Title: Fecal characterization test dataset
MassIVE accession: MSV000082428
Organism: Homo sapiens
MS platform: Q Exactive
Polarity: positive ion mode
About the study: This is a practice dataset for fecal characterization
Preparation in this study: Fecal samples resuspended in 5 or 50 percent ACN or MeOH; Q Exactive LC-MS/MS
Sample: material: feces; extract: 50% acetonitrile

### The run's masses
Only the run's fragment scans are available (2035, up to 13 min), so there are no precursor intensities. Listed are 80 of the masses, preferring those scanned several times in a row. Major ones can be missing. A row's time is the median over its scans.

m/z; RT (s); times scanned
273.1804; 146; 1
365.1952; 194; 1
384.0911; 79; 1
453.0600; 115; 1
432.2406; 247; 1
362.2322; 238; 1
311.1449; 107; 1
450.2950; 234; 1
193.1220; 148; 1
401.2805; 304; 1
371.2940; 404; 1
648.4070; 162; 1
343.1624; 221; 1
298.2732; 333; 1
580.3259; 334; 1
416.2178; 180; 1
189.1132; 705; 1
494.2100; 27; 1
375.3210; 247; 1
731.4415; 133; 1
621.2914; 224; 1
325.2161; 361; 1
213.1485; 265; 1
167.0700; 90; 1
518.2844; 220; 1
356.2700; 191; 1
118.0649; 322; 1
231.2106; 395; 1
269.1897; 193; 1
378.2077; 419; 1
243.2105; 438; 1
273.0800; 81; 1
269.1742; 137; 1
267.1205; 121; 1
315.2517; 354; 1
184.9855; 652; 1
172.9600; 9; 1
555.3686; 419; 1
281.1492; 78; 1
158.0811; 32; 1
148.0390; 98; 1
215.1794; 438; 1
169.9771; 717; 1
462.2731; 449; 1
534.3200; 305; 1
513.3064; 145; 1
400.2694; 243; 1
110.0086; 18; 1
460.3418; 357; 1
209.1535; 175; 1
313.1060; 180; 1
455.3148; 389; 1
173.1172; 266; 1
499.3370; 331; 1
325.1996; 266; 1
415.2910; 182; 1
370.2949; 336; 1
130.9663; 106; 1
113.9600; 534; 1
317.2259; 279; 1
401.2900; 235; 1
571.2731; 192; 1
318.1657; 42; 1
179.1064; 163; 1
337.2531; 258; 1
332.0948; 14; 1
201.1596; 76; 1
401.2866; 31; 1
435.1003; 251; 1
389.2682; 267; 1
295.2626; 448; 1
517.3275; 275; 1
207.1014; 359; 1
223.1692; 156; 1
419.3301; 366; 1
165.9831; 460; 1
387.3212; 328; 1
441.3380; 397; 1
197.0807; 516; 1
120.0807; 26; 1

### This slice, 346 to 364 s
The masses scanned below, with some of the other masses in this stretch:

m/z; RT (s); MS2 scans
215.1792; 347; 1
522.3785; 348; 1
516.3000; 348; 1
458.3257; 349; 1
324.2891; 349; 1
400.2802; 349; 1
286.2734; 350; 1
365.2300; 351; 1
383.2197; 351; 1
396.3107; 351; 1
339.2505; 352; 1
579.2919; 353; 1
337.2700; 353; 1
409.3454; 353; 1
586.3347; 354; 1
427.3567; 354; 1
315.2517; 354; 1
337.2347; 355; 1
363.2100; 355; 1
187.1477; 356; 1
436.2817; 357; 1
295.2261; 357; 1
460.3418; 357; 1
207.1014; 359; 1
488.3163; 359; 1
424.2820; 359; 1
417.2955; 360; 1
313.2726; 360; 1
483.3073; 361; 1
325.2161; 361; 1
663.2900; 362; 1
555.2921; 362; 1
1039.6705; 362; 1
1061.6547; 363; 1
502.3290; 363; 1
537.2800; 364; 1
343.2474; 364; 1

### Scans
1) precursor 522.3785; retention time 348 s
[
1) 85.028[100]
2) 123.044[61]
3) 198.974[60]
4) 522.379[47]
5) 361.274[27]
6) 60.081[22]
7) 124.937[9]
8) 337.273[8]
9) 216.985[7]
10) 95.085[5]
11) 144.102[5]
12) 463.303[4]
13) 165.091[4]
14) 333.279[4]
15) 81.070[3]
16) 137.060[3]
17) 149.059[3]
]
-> Likely formula C30H51NO6 ([M+H]+, ion C30H52NO6+). Estimated probability 0.80.
Structure candidates for C30H51NO6 [M+H]+, most likely first: C[N+](C)(C)CC(CC(=O)[O-])OC(=O)CCCCCCCCCCCCCCCCc1cc(O)cc(O)c1 (in silico) 13%; CC(CCCCCCCCCCCCCCc1cc(O)cc(O)c1)C(=O)OC(CC(=O)[O-])C[N+](C)(C)C (in silico) 4%; other 83%
Peak formulas, by exact mass: 522.379 C30H52NO6+ precursor; 361.274 C23H37O3+; 337.273 C21H37O3+; 165.091 C10H13O2+; 144.102 C7H14NO2+; 123.044 C7H7O2+; 95.085 C7H11+; 85.028 C4H5O2+; 60.081 C3H10N+

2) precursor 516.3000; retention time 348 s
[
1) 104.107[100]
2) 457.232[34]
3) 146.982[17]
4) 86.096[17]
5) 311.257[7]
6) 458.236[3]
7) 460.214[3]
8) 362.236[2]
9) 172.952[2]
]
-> Low-mass fragments fit 104.107 C5H14NO+, 86.096 C5H12N+.

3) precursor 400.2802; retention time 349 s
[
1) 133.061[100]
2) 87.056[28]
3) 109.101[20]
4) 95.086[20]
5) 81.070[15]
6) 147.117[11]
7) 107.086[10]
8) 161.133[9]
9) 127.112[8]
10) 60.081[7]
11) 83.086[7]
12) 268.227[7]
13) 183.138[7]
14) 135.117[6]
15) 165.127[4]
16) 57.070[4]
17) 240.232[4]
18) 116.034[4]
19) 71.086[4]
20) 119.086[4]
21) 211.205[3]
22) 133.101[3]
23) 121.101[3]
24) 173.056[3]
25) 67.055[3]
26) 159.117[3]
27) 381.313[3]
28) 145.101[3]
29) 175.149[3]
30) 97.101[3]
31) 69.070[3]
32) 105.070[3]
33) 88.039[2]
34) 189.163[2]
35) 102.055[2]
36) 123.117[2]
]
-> [M+H]+ of C20H37N3O5; a weak lead is CCCCCCCCCCCCCC(=O)NCC(=O)NC(CC(N)=O)C(=O)O or something close to it. Estimated probability 0.63. Likely class: Carboxylic acids and derivatives.
Peak formulas, by exact mass: 268.227 C16H30NO2+; 183.138 C11H19O2+; 165.127 C11H17O+; 161.133 C12H17+; 147.117 C11H15+; 135.117 C10H15+; 133.061 C4H9N2O3+; 127.112 C8H15O+; 109.101 C8H13+; 107.086 C8H11+; 95.086 C7H11+; 87.056 C3H7N2O+; 83.086 C6H11+; 81.070 C6H9+; 60.081 C3H10N+

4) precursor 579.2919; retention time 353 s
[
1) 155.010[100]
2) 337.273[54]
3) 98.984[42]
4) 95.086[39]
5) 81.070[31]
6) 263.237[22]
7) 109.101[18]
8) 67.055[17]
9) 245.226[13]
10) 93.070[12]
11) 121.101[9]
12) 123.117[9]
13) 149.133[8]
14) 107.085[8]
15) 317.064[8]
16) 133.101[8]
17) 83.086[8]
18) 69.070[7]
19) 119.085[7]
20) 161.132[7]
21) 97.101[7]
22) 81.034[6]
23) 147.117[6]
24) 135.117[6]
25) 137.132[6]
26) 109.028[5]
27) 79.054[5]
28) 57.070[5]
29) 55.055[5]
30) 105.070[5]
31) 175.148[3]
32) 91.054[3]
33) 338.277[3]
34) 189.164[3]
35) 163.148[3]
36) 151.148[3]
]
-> Ion formula probably C27H48O11P+. Estimated probability 0.81. Likely class: Glycerophospholipids.
Peak formulas, by exact mass: 337.273 C21H37O3+; 317.064 C9H18O10P+; 263.237 C18H31O+; 245.226 C18H29+; 161.132 C12H17+; 155.010 C3H8O5P+; 149.133 C11H17+; 147.117 C11H15+; 137.132 C10H17+; 135.117 C10H15+; 133.101 C10H13+; 123.117 C9H15+; 121.101 C9H13+; 119.085 C9H11+; 109.101 C8H13+; 109.028 C6H5O2+; 107.085 C8H11+; 105.070 C8H9+; 98.984 H4O4P+; 97.101 C7H13+; 95.086 C7H11+; 93.070 C7H9+; 83.086 C6H11+; 81.070 C6H9+; 81.034 C5H5O+; 79.054 C6H7+; 69.070 C5H9+; 67.055 C5H7+; 57.070 C4H9+; 55.055 C4H7+

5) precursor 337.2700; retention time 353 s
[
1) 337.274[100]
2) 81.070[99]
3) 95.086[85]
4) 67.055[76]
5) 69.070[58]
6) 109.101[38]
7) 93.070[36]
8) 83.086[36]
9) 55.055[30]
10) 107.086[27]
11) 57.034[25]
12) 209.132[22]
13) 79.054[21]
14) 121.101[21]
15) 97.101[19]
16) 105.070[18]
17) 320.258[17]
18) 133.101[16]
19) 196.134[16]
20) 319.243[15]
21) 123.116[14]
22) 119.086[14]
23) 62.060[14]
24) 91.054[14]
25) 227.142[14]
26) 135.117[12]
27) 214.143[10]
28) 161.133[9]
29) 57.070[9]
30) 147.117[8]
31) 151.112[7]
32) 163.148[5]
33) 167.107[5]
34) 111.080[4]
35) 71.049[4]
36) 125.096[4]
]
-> Low-mass fragments fit 135.117 C10H15+, 133.101 C10H13+, 123.116 C9H15+, 121.101 C9H13+, 119.086 C9H11+, 109.101 C8H13+, 107.086 C8H11+, 105.070 C8H9+, 97.101 C7H13+, 95.086 C7H11+, 93.070 C7H9+, 91.054 C7H7+, 83.086 C6H11+, 81.070 C6H9+, 79.054 C6H7+, 69.070 C5H9+, 67.055 C5H7+, 62.060 C2H8NO+, 57.070 C4H9+, 57.034 C3H5O+, 55.055 C4H7+.

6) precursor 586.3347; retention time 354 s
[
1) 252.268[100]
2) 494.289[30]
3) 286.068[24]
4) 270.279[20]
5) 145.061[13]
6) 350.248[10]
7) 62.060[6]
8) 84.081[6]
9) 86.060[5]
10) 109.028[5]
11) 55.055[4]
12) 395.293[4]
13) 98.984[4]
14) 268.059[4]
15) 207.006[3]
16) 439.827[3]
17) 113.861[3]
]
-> Low-mass fragments fit 145.061 C5H9N2O3+, 86.060 C4H8NO+, 84.081 C5H10N+, 62.060 C2H8NO+. Ranked ion formulas (unconfirmed): C31H49NNaO8+, score 0.46.

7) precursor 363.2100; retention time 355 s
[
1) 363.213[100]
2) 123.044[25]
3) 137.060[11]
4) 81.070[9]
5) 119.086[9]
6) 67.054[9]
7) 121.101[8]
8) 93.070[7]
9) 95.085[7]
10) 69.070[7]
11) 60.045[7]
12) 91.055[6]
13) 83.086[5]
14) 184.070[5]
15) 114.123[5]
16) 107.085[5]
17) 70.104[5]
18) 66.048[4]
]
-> Low-mass fragments fit 137.060 C8H9O2+, 123.044 C7H7O2+, 121.101 C9H13+, 119.086 C9H11+, 107.085 C8H11+, 95.085 C7H11+, 93.070 C7H9+, 91.055 C7H7+, 83.086 C6H11+, 81.070 C6H9+, 69.070 C5H9+, 67.054 C5H7+, 60.045 C2H6NO+. Ranked ion formulas (unconfirmed): C20H31N2O2S+, score 0.10.

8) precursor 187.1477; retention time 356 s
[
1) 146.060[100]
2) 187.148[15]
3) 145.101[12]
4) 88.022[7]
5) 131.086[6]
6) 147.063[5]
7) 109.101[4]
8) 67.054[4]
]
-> Ion formula probably C14H19+. Much of the strong signal is not assigned to this ion.

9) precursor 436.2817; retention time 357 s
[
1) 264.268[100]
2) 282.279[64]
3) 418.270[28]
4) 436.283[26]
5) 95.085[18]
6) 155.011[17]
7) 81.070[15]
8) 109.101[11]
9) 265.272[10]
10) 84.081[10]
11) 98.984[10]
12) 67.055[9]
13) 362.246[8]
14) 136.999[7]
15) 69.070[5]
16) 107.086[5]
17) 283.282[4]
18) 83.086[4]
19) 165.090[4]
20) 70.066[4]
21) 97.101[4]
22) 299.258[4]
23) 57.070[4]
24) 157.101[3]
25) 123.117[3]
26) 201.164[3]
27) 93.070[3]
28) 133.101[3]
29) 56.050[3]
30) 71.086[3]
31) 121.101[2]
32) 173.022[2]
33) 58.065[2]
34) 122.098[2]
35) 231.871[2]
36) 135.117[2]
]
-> A weak lead: LPE O-16:2, C21H42NO6P, [M+H]+. Estimated probability 0.68.
Peak formulas, by exact mass: 436.283 C21H43NO6P+ precursor; 418.270 C21H41NO5P+ (loss of H2O); 362.246 C18H37NO4P+ (loss of C3H6O2); 282.279 C18H36NO+; 264.268 C18H34N+; 165.090 C10H13O2+; 155.011 C3H8O5P+; 136.999 C3H6O4P+; 109.101 C8H13+; 107.086 C8H11+; 98.984 H4O4P+; 95.085 C7H11+; 84.081 C5H10N+; 83.086 C6H11+; 81.070 C6H9+; 69.070 C5H9+; 67.055 C5H7+

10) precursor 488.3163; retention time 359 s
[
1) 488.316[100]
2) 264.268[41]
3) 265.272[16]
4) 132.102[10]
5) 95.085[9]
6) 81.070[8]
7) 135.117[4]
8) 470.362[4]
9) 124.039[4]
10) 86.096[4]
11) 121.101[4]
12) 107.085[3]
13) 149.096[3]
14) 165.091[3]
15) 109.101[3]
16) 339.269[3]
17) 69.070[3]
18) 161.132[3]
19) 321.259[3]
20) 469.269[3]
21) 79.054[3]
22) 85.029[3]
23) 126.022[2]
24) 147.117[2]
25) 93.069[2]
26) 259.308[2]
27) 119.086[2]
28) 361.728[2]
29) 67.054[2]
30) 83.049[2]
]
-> [M+Na]+ of C27H47NO3S; a weak lead is CSCCNC(=O)CCC(C)C1CCC2C3CCC4CC(O)CCC4(C)C3CC(O)C12C or something close to it. Another ion of the same compound would help confirm this. Estimated probability 0.52.
Peak formulas, by exact mass: 488.316 C27H47NNaO3S+ precursor; 321.259 C19H38NaS+; 264.268 C18H34N+; 165.091 C10H13O2+; 161.132 C12H17+; 149.096 C10H13O+; 147.117 C11H15+; 135.117 C10H15+; 132.102 C6H14NO2+; 126.022 C2H8NO3S+; 124.039 C6H6NO2+; 121.101 C9H13+; 119.086 C9H11+; 109.101 C8H13+; 107.085 C8H11+; 95.085 C7H11+; 93.069 C7H9+; 86.096 C5H12N+; 85.029 C4H5O2+; 83.049 C5H7O+; 81.070 C6H9+; 79.054 C6H7+; 69.070 C5H9+; 67.054 C5H7+

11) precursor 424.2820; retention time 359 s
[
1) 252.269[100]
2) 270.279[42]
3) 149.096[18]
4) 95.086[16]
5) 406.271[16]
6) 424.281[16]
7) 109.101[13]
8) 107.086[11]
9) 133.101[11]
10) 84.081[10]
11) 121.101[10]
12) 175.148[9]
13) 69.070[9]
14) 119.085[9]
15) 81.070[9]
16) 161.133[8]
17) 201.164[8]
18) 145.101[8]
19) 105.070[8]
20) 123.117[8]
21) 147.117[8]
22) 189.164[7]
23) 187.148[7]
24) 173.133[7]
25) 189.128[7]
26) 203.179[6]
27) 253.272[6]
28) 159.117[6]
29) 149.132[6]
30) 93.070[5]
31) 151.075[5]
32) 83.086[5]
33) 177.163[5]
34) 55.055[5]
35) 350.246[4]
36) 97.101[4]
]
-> A weak lead: LPE O-15:1, C20H42NO6P, [M+H]+. This scan alone may not settle the call. Estimated probability 0.67.
Peak formulas, by exact mass: 424.281 C20H43NO6P+ precursor; 406.271 C20H41NO5P+ (loss of H2O); 350.246 C17H37NO4P+ (loss of C3H6O2); 270.279 C17H36NO+; 252.269 C17H34N+; 203.179 C15H23+; 201.164 C15H21+; 189.164 C14H21+; 189.128 C13H17O+; 187.148 C14H19+; 177.163 C13H21+; 175.148 C13H19+; 173.133 C13H17+; 161.133 C12H17+; 159.117 C12H15+; 151.075 C9H11O2+; 149.132 C11H17+; 149.096 C10H13O+; 147.117 C11H15+; 145.101 C11H13+; 133.101 C10H13+; 123.117 C9H15+; 121.101 C9H13+; 119.085 C9H11+; 109.101 C8H13+; 107.086 C8H11+; 105.070 C8H9+; 97.101 C7H13+; 95.086 C7H11+; 93.070 C7H9+; 84.081 C5H10N+; 83.086 C6H11+; 81.070 C6H9+; 69.070 C5H9+; 55.055 C4H7+

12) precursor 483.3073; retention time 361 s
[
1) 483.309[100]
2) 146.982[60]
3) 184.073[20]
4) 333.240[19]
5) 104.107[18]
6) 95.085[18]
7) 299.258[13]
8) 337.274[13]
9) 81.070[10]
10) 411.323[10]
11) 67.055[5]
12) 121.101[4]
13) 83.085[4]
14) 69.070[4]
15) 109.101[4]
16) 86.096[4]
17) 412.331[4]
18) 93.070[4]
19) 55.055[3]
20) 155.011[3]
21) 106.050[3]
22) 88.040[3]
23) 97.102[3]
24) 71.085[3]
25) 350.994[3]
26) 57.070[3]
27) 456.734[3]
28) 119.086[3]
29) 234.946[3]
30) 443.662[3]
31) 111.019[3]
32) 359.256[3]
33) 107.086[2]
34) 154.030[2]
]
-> Low-mass fragments fit 121.101 C9H13+, 109.101 C8H13+, 106.050 C3H8NO3+, 104.107 C5H14NO+, 95.085 C7H11+, 93.070 C7H9+, 86.096 C5H12N+, 83.085 C6H11+, 81.070 C6H9+, 69.070 C5H9+, 67.055 C5H7+, 55.055 C4H7+.

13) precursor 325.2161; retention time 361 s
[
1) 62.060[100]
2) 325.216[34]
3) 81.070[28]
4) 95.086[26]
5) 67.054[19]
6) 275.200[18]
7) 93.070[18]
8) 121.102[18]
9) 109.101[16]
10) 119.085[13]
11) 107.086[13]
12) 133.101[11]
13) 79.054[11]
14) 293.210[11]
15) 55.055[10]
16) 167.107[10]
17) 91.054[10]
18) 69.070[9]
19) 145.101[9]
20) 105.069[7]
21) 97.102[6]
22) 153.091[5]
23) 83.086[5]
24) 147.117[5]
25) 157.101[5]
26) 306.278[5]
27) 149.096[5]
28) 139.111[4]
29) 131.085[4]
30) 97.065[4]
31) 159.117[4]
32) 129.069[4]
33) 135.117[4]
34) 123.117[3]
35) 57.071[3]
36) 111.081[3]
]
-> Ion formula probably C22H29O2+. Estimated probability 0.54.
Peak formulas, by exact mass: 325.216 C22H29O2+ precursor; 275.200 C18H27O2+ (loss of C4H2); 167.107 C10H15O2+; 157.101 C12H13+; 153.091 C9H13O2+; 149.096 C10H13O+; 147.117 C11H15+; 145.101 C11H13+; 139.111 C9H15O+; 133.101 C10H13+; 131.085 C10H11+; 121.102 C9H13+; 119.085 C9H11+; 109.101 C8H13+; 107.086 C8H11+; 105.069 C8H9+; 97.102 C7H13+; 95.086 C7H11+; 93.070 C7H9+; 91.054 C7H7+; 83.086 C6H11+; 81.070 C6H9+; 79.054 C6H7+; 69.070 C5H9+; 67.054 C5H7+; 55.055 C4H7+

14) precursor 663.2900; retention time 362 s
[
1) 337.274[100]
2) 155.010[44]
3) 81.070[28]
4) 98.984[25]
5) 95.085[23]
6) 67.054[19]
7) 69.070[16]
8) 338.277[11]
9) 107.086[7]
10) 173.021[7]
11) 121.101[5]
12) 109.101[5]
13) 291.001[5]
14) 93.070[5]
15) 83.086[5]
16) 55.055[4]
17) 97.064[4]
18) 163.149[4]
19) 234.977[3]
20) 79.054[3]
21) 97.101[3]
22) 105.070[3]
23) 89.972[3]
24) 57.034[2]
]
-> Low-mass fragments fit 121.101 C9H13+, 109.101 C8H13+, 107.086 C8H11+, 95.085 C7H11+, 81.070 C6H9+, 69.070 C5H9+, 67.054 C5H7+.

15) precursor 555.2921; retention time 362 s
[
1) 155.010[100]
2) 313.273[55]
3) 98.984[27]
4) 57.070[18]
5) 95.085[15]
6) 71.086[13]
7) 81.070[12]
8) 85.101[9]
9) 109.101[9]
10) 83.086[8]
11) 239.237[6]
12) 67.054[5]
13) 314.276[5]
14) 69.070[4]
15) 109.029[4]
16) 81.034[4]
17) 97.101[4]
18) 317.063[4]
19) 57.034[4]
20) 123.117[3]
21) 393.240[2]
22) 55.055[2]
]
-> Probably LPI 16:0, C25H49O12P, as [M+H-H2O]+. Estimated probability 0.83.
Peak formulas, by exact mass: 313.273 C19H37O3+; 239.237 C16H31O+; 155.010 C3H8O5P+; 109.101 C8H13+; 109.029 C6H5O2+; 98.984 H4O4P+; 95.085 C7H11+; 85.101 C6H13+; 83.086 C6H11+; 81.070 C6H9+; 81.034 C5H5O+; 71.086 C5H11+; 69.070 C5H9+; 67.054 C5H7+; 57.070 C4H9+

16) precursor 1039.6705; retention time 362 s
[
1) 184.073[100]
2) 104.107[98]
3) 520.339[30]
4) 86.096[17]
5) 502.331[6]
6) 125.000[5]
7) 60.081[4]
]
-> Ion formula probably C52H101N2O14P2+. Estimated probability 0.80. Likely class: Glycerophospholipids.
Peak formulas, by exact mass: 502.331 C33H44NO3+; 184.073 C5H15NO4P+; 125.000 C2H6O4P+; 104.107 C5H14NO+; 86.096 C5H12N+; 60.081 C3H10N+

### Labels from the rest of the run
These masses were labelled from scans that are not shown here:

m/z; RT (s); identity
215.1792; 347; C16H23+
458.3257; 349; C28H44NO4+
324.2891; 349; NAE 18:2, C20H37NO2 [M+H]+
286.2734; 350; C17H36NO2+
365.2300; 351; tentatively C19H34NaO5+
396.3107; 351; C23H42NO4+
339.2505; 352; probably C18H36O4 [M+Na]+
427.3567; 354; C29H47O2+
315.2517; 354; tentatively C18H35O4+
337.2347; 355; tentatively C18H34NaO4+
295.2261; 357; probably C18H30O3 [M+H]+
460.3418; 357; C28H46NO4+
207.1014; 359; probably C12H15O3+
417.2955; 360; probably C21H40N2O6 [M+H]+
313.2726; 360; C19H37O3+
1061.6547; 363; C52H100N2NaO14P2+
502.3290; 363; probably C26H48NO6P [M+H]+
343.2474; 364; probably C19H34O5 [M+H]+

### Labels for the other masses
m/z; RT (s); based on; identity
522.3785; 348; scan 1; probably C30H51NO6 [M+H]+
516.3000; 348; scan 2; unknown
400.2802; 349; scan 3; tentatively CCCCCCCCCCCCCC(=O)NCC(=O)NC(CC(N)=O)C(=O)O or an isomer, C20H37N3O5 [M+H]+
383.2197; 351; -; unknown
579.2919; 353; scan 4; tentatively C27H48O11P+
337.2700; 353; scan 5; unknown
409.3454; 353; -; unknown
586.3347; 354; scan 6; unknown
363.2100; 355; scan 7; unknown
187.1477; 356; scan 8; tentatively C14H19+ (the spectrum may be mixed)
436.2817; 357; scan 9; tentatively LPE O-16:2, C21H42NO6P [M+H]+
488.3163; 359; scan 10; tentatively CSCCNC(=O)CCC(C)C1CCC2C3CCC4CC(O)CCC4(C)C3CC(O)C12C or an isomer, C27H47NO3S [M+Na]+
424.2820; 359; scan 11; tentatively LPE O-15:1, C20H42NO6P [M+H]+
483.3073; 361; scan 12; unknown
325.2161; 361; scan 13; tentatively C22H29O2+
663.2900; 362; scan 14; unknown
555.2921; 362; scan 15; likely LPI 16:0, C25H49O12P [M+H-H2O]+
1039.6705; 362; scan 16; tentatively C52H101N2O14P2+
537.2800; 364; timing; probably [M+H-2H2O]+ of the molecule that gives 555.2921 (likely LPI 16:0)

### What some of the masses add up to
- At 362 s, 2 masses probably come from one molecule, likely LPI 16:0 (C25H49O12P): 555.2921 [M+H-H2O]+ and 537.2800 [M+H-2H2O]+.